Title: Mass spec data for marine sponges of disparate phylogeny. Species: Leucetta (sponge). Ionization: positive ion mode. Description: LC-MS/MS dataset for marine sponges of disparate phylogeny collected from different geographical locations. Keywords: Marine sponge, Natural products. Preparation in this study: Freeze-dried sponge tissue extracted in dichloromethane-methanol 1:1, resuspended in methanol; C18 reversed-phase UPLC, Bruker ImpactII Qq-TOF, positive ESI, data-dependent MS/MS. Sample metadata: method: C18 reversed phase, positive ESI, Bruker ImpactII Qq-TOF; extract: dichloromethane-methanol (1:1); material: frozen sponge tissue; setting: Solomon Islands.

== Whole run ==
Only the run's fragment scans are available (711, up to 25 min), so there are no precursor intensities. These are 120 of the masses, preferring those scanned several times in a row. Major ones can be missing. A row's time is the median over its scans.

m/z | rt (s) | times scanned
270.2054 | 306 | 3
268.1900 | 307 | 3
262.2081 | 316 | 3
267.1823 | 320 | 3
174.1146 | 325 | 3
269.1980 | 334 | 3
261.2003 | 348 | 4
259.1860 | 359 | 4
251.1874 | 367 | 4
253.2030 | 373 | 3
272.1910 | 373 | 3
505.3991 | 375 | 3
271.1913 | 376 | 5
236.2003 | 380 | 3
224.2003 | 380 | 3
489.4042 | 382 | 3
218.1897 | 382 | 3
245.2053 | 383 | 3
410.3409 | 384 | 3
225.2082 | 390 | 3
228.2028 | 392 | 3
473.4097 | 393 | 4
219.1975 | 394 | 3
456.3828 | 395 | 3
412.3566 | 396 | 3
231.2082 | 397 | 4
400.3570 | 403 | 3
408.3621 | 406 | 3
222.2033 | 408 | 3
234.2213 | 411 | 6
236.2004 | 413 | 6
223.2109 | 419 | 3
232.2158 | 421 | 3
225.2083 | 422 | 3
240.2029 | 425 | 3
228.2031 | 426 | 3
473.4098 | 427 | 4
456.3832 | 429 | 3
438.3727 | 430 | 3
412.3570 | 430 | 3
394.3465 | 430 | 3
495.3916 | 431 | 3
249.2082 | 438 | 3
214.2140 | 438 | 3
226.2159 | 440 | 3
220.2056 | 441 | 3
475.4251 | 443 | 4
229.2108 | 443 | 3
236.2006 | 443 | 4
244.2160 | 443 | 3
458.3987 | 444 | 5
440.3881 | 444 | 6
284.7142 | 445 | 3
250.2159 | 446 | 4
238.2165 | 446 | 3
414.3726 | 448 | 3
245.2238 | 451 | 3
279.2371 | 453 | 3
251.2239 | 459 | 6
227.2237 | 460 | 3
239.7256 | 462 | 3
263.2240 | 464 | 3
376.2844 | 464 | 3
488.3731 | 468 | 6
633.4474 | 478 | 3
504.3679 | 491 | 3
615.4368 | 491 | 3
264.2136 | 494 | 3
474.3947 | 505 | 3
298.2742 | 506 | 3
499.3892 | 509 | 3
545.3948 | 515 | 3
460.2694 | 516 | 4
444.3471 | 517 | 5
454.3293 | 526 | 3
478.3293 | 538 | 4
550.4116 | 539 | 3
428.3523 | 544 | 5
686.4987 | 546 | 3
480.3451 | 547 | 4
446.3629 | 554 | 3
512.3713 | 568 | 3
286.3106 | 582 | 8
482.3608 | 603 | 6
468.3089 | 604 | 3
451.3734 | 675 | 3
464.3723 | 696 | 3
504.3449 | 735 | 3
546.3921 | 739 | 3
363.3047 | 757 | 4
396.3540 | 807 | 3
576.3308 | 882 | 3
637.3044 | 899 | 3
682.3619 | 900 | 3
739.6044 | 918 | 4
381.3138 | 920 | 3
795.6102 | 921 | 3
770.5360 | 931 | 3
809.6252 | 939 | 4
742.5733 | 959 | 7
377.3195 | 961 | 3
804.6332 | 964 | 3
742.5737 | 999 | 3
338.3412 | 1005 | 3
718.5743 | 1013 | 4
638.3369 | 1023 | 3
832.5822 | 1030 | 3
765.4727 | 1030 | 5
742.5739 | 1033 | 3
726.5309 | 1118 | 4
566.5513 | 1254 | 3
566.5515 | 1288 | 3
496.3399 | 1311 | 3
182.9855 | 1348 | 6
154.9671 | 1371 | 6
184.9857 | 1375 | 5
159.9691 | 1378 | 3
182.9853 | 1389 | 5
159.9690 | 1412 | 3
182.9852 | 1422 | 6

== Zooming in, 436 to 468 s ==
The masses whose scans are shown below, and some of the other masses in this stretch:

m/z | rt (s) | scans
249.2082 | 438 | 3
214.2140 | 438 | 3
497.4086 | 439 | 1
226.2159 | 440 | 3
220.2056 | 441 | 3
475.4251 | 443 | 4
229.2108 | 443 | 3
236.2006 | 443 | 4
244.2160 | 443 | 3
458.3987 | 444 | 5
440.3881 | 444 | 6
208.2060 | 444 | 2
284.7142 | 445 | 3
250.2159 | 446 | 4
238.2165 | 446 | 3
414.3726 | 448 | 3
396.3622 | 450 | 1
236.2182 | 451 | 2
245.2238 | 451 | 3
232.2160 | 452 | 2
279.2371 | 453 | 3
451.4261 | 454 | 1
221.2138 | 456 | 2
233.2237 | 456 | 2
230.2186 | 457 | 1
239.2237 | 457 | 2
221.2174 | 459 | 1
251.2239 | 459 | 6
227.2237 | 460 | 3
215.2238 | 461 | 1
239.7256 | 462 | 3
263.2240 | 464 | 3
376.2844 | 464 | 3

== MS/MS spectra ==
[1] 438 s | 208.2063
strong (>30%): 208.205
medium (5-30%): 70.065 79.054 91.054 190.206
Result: Ion formula probably C14H26N+.

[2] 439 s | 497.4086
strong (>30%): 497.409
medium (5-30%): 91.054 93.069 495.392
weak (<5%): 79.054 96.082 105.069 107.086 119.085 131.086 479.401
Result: Formula candidates: C32H53N2O2+ 0.89. The first would be C32H52N2O2 as [M+H]+. Assuming C32H53N2O2+: peaks explained: 479.401 C32H51N2O+, 119.085 C9H11+, 107.086 C8H11+, 105.069 C8H9+, 93.069 C7H9+, 91.054 C7H7+, 79.054 C6H7+.

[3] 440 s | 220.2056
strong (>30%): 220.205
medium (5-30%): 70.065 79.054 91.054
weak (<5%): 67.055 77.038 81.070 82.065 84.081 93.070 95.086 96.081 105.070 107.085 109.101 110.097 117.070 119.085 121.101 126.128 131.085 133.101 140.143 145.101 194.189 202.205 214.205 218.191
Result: Ion formula C15H26N+; adduct and structure open. Confidence 0.99.
Fragment ions:
m/z 220.205 precursor
m/z 194.189 C13H24N+ loss of C2H2
m/z 140.143 C9H18N+ loss of C6H8
m/z 126.128 C8H16N+ loss of C7H10
m/z 119.085 C9H11+
m/z 117.070 C9H9+
m/z 110.097 C7H12N+
m/z 109.101 C8H13+
m/z 107.085 C8H11+
m/z 105.070 C8H9+
m/z 96.081 C6H10N+
m/z 95.086 C7H11+
m/z 93.070 C7H9+
m/z 91.054 C7H7+
m/z 84.081 C5H10N+
m/z 82.065 C5H8N+
m/z 81.070 C6H9+
m/z 79.054 C6H7+
m/z 77.038 C6H5+
m/z 70.065 C4H8N+
m/z 67.055 C5H7+

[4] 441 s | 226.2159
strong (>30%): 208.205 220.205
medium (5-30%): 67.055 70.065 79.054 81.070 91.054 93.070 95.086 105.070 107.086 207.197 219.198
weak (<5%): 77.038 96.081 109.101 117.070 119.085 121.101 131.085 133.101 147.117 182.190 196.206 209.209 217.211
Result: Likely formula C14H27NO ([M+H]+, ion C14H28NO+). Confidence 0.72.
Fragment ions:
m/z 208.205 C14H26N+ loss of H2O
m/z 119.085 C9H11+
m/z 109.101 C8H13+
m/z 107.086 C8H11+
m/z 105.070 C8H9+
m/z 95.086 C7H11+
m/z 93.070 C7H9+
m/z 91.054 C7H7+
m/z 81.070 C6H9+
m/z 79.054 C6H7+
m/z 70.065 C4H8N+
m/z 67.055 C5H7+

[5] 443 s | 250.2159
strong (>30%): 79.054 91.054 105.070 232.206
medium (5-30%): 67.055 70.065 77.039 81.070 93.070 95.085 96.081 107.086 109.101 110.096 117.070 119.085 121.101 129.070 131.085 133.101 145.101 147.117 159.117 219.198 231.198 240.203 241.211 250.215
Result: Likely formula C16H27NO ([M+H]+, ion C16H28NO+). Confidence 0.91.
Fragment ions:
m/z 250.215 precursor
m/z 232.206 C16H26N+ loss of H2O
m/z 147.117 C11H15+
m/z 129.070 C10H9+
m/z 119.085 C9H11+
m/z 117.070 C9H9+
m/z 110.096 C7H12N+
m/z 109.101 C8H13+
m/z 107.086 C8H11+
m/z 105.070 C8H9+
m/z 96.081 C6H10N+
m/z 95.085 C7H11+
m/z 93.070 C7H9+
m/z 91.054 C7H7+
m/z 81.070 C6H9+
m/z 79.054 C6H7+
m/z 77.039 C6H5+
m/z 70.065 C4H8N+
m/z 67.055 C5H7+

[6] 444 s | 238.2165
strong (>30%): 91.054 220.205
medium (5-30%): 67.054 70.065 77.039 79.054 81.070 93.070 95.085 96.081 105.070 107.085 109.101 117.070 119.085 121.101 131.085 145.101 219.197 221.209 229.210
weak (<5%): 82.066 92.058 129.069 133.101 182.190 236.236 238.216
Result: Ion formula C15H28NO+; adduct and structure open. Confidence 0.99.
Fragment ions:
m/z 238.216 precursor
m/z 220.205 C15H26N+ loss of H2O
m/z 182.190 C12H24N+ loss of C3H4O
m/z 119.085 C9H11+
m/z 117.070 C9H9+
m/z 109.101 C8H13+
m/z 107.085 C8H11+
m/z 105.070 C8H9+
m/z 96.081 C6H10N+
m/z 95.085 C7H11+
m/z 93.070 C7H9+
m/z 91.054 C7H7+
m/z 81.070 C6H9+
m/z 79.054 C6H7+
m/z 77.039 C6H5+
m/z 70.065 C4H8N+
m/z 67.054 C5H7+

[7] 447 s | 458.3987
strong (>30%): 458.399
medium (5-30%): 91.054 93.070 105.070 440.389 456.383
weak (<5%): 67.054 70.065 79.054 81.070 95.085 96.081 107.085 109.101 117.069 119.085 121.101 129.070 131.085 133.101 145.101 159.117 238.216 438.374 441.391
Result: Ion formula C30H52NO2+; adduct and structure open. Confidence 0.99.
Fragment ions:
m/z 458.399 precursor
m/z 440.389 C30H50NO+ loss of H2O
m/z 238.216 C15H28NO+
m/z 159.117 C12H15+
m/z 129.070 C10H9+
m/z 119.085 C9H11+
m/z 117.069 C9H9+
m/z 109.101 C8H13+
m/z 107.085 C8H11+
m/z 105.070 C8H9+
m/z 96.081 C6H10N+
m/z 95.085 C7H11+
m/z 93.070 C7H9+
m/z 91.054 C7H7+
m/z 81.070 C6H9+
m/z 79.054 C6H7+
m/z 70.065 C4H8N+
m/z 67.054 C5H7+
Possible structures for C30H51NO2 [M+H]+ (probability):
0.18 3'-O-Aminopropyl-25-hydroxyvitamin D3, C=C1CCC(OCCCN)CC1=CC=C1CCCC2(C)C1CCC2C(C)CCCC(C)(C)O
0.03 CC#CCC(C)C(O)C=CC1C(O)CC2CC(=CCCCCN(CCCC)CCCC)CC21
0.79 not listed

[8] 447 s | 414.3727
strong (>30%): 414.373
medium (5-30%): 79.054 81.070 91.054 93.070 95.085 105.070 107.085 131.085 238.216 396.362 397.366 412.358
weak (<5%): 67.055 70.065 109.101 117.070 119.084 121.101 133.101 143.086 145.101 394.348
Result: Likely formula C28H47NO ([M+H]+, ion C28H48NO+). Confidence 0.71.
Fragment ions:
m/z 414.373 precursor
m/z 396.362 C28H46N+ loss of H2O
m/z 238.216 C15H28NO+
m/z 143.086 C11H11+
m/z 119.084 C9H11+
m/z 117.070 C9H9+
m/z 109.101 C8H13+
m/z 107.085 C8H11+
m/z 105.070 C8H9+
m/z 95.085 C7H11+
m/z 93.070 C7H9+
m/z 91.054 C7H7+
m/z 81.070 C6H9+
m/z 79.054 C6H7+
m/z 70.065 C4H8N+
m/z 67.055 C5H7+

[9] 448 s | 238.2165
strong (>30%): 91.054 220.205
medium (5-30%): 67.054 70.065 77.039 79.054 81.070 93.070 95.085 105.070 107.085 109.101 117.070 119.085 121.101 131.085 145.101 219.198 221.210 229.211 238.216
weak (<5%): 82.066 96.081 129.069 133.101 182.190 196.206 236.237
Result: Ion formula C15H28NO+; adduct and structure open. Confidence 0.99.
Fragment ions:
m/z 238.216 precursor
m/z 220.205 C15H26N+ loss of H2O
m/z 182.190 C12H24N+ loss of C3H4O
m/z 119.085 C9H11+
m/z 117.070 C9H9+
m/z 109.101 C8H13+
m/z 107.085 C8H11+
m/z 105.070 C8H9+
m/z 96.081 C6H10N+
m/z 95.085 C7H11+
m/z 93.070 C7H9+
m/z 91.054 C7H7+
m/z 81.070 C6H9+
m/z 79.054 C6H7+
m/z 77.039 C6H5+
m/z 70.065 C4H8N+
m/z 67.054 C5H7+

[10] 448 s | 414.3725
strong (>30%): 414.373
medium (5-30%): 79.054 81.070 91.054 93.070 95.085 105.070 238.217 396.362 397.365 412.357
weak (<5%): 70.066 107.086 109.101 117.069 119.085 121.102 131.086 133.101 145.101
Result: Likely formula C28H47NO ([M+H]+, ion C28H48NO+). Confidence 0.71.
Fragment ions:
m/z 414.373 precursor
m/z 396.362 C28H46N+ loss of H2O
m/z 238.217 C15H28NO+
m/z 119.085 C9H11+
m/z 117.069 C9H9+
m/z 109.101 C8H13+
m/z 107.086 C8H11+
m/z 105.070 C8H9+
m/z 95.085 C7H11+
m/z 93.070 C7H9+
m/z 91.054 C7H7+
m/z 81.070 C6H9+
m/z 79.054 C6H7+
m/z 70.066 C4H8N+

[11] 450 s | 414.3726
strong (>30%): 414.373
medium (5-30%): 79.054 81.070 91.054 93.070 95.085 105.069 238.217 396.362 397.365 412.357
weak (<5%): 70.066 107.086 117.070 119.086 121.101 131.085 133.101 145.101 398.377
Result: Likely formula C28H47NO ([M+H]+, ion C28H48NO+). Confidence 0.71.
Fragment ions:
m/z 414.373 precursor
m/z 396.362 C28H46N+ loss of H2O
m/z 238.217 C15H28NO+
m/z 119.086 C9H11+
m/z 117.070 C9H9+
m/z 107.086 C8H11+
m/z 105.069 C8H9+
m/z 95.085 C7H11+
m/z 93.070 C7H9+
m/z 91.054 C7H7+
m/z 81.070 C6H9+
m/z 79.054 C6H7+
m/z 70.066 C4H8N+

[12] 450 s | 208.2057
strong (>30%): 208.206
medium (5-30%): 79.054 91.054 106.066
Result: Appears at about the same time as scan 4, and together they fit one molecule, C14H27NO, as [M+H]+ there and [M+H-H2O]+ here. The ion is then C14H26N+.
Fragment ions:
m/z 208.206 precursor
m/z 91.054 C7H7+
m/z 79.054 C6H7+

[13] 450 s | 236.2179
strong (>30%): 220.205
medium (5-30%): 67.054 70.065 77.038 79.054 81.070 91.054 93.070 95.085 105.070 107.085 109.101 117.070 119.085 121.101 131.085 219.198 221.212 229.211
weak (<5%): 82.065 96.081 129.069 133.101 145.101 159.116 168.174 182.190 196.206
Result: Unknown.

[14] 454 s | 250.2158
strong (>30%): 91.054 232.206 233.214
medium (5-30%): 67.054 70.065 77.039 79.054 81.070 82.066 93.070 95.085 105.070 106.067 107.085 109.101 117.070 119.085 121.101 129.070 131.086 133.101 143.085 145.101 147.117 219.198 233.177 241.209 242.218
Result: Likely formula C16H27NO ([M+H]+, ion C16H28NO+). Confidence 0.89.
Fragment ions:
m/z 232.206 C16H26N+ loss of H2O
m/z 147.117 C11H15+
m/z 129.070 C10H9+
m/z 119.085 C9H11+
m/z 117.070 C9H9+
m/z 109.101 C8H13+
m/z 107.085 C8H11+
m/z 105.070 C8H9+
m/z 95.085 C7H11+
m/z 93.070 C7H9+
m/z 91.054 C7H7+
m/z 82.066 C5H8N+
m/z 81.070 C6H9+
m/z 79.054 C6H7+
m/z 77.039 C6H5+
m/z 70.065 C4H8N+
m/z 67.054 C5H7+

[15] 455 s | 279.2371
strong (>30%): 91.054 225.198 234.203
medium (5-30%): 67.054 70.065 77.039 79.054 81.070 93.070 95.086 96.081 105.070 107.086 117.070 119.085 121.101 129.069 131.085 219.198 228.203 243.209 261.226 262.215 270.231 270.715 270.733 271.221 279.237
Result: Low-mass fragments fit 79.054 C6H7+, 77.039 C6H5+, 70.065 C4H8N+, 67.054 C5H7+.

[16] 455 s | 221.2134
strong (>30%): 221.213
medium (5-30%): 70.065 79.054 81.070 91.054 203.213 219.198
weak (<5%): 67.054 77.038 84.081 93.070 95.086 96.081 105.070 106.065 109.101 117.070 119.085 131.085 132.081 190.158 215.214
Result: Unassigned.

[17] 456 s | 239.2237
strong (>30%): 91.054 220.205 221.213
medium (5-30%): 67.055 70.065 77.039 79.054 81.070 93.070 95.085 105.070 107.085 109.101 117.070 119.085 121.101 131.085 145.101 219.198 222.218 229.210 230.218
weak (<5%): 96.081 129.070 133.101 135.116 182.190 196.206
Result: Neutral losses: H2O to 221.213. Low-mass fragments fit 70.065 C4H8N+.

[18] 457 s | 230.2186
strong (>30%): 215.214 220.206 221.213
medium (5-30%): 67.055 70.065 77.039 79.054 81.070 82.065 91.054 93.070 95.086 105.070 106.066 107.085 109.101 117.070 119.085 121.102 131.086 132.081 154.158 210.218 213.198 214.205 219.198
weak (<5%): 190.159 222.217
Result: Unknown.

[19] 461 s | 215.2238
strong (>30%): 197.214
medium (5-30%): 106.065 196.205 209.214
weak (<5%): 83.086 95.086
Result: Neutral losses: H2O to 197.214.

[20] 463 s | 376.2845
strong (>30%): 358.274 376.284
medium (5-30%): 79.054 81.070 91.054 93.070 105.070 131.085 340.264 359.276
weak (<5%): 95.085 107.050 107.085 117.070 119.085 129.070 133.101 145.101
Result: Likely formula C23H37NO3 ([M+H]+, ion C23H38NO3+). Confidence 0.71.
Fragment ions:
m/z 376.284 precursor
m/z 358.274 C23H36NO2+ loss of H2O
m/z 340.264 C23H34NO+ loss of 2 H2O
m/z 129.070 C10H9+
m/z 119.085 C9H11+
m/z 117.070 C9H9+
m/z 107.085 C8H11+
m/z 107.050 C7H7O+
m/z 105.070 C8H9+
m/z 95.085 C7H11+
m/z 93.070 C7H9+
m/z 91.054 C7H7+
m/z 81.070 C6H9+
m/z 79.054 C6H7+
Possible structures (probability):
0.05 CN(C)C(=O)CCCCC1=CC2CC(O)C(C=CC(O)C3CCCC3)C2C1 as [M+H]+
0.04 CCCCCC(O)C=CC1C(O)CC2C=C(C=CCCC(=O)N(C)C)CC21 as [M+H]+
0.04 CCCCCC(O)C=CC1C(O)CC2C=C(CCCCC(=O)NCCO)CC21 as [M+H-H2O]+
0.87 not listed

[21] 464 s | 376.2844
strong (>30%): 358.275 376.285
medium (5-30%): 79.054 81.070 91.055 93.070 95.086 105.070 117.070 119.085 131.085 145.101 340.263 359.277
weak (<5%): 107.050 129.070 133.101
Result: Ion formula C23H38NO3+; adduct and structure open. Confidence 1.00.
Fragment ions:
m/z 376.285 precursor
m/z 358.275 C23H36NO2+ loss of H2O
m/z 340.263 C23H34NO+ loss of 2 H2O
m/z 129.070 C10H9+
m/z 119.085 C9H11+
m/z 117.070 C9H9+
m/z 107.050 C7H7O+
m/z 105.070 C8H9+
m/z 95.086 C7H11+
m/z 93.070 C7H9+
m/z 91.055 C7H7+
m/z 81.070 C6H9+
m/z 79.054 C6H7+

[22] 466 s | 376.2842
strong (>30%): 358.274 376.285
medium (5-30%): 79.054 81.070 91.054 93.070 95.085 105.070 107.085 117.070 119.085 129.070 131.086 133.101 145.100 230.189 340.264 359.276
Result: Ion formula C23H38NO3+; adduct and structure open. Confidence 1.00.
Fragment ions:
m/z 376.285 precursor
m/z 358.274 C23H36NO2+ loss of H2O
m/z 340.264 C23H34NO+ loss of 2 H2O
m/z 230.189 C16H24N+
m/z 129.070 C10H9+
m/z 119.085 C9H11+
m/z 117.070 C9H9+
m/z 107.085 C8H11+
m/z 105.070 C8H9+
m/z 95.085 C7H11+
m/z 93.070 C7H9+
m/z 91.054 C7H7+
m/z 81.070 C6H9+
m/z 79.054 C6H7+

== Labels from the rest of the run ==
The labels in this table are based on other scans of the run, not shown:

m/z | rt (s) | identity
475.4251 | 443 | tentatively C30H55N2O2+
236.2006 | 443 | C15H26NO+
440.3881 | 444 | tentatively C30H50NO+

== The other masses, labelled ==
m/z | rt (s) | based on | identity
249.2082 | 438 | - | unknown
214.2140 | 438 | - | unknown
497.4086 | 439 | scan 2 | unknown
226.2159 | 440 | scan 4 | probably C14H27NO [M+H]+
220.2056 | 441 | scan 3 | C15H26N+
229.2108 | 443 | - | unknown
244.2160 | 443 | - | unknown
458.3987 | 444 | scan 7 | C30H52NO2+
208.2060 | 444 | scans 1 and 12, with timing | probably [M+H-H2O]+ of the molecule that gives 226.2159 (C14H27NO)
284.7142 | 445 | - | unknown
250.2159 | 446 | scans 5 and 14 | probably C16H27NO [M+H]+
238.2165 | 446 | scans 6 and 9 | C15H28NO+
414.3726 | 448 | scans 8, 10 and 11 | probably C28H47NO [M+H]+
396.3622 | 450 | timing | probably [M+H-H2O]+ of the molecule that gives 414.3726 (C28H47NO)
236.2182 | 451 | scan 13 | unknown
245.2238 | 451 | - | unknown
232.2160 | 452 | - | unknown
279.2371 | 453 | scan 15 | unknown
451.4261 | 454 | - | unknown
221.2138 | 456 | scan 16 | unknown
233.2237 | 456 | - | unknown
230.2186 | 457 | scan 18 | unknown
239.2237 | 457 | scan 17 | unknown
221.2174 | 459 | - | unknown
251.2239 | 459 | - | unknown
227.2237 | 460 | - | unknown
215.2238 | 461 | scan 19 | unknown
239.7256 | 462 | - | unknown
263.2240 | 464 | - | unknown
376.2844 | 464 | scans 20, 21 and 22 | probably C23H37NO3 [M+H]+

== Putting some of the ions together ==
- At 440 s, 2 masses probably come from one molecule, C14H27NO: 226.2159 [M+H]+ and 208.2060 [M+H-H2O]+.
- At 448 s, 2 masses probably come from one molecule, C28H47NO: 414.3726 [M+H]+ and 396.3622 [M+H-H2O]+.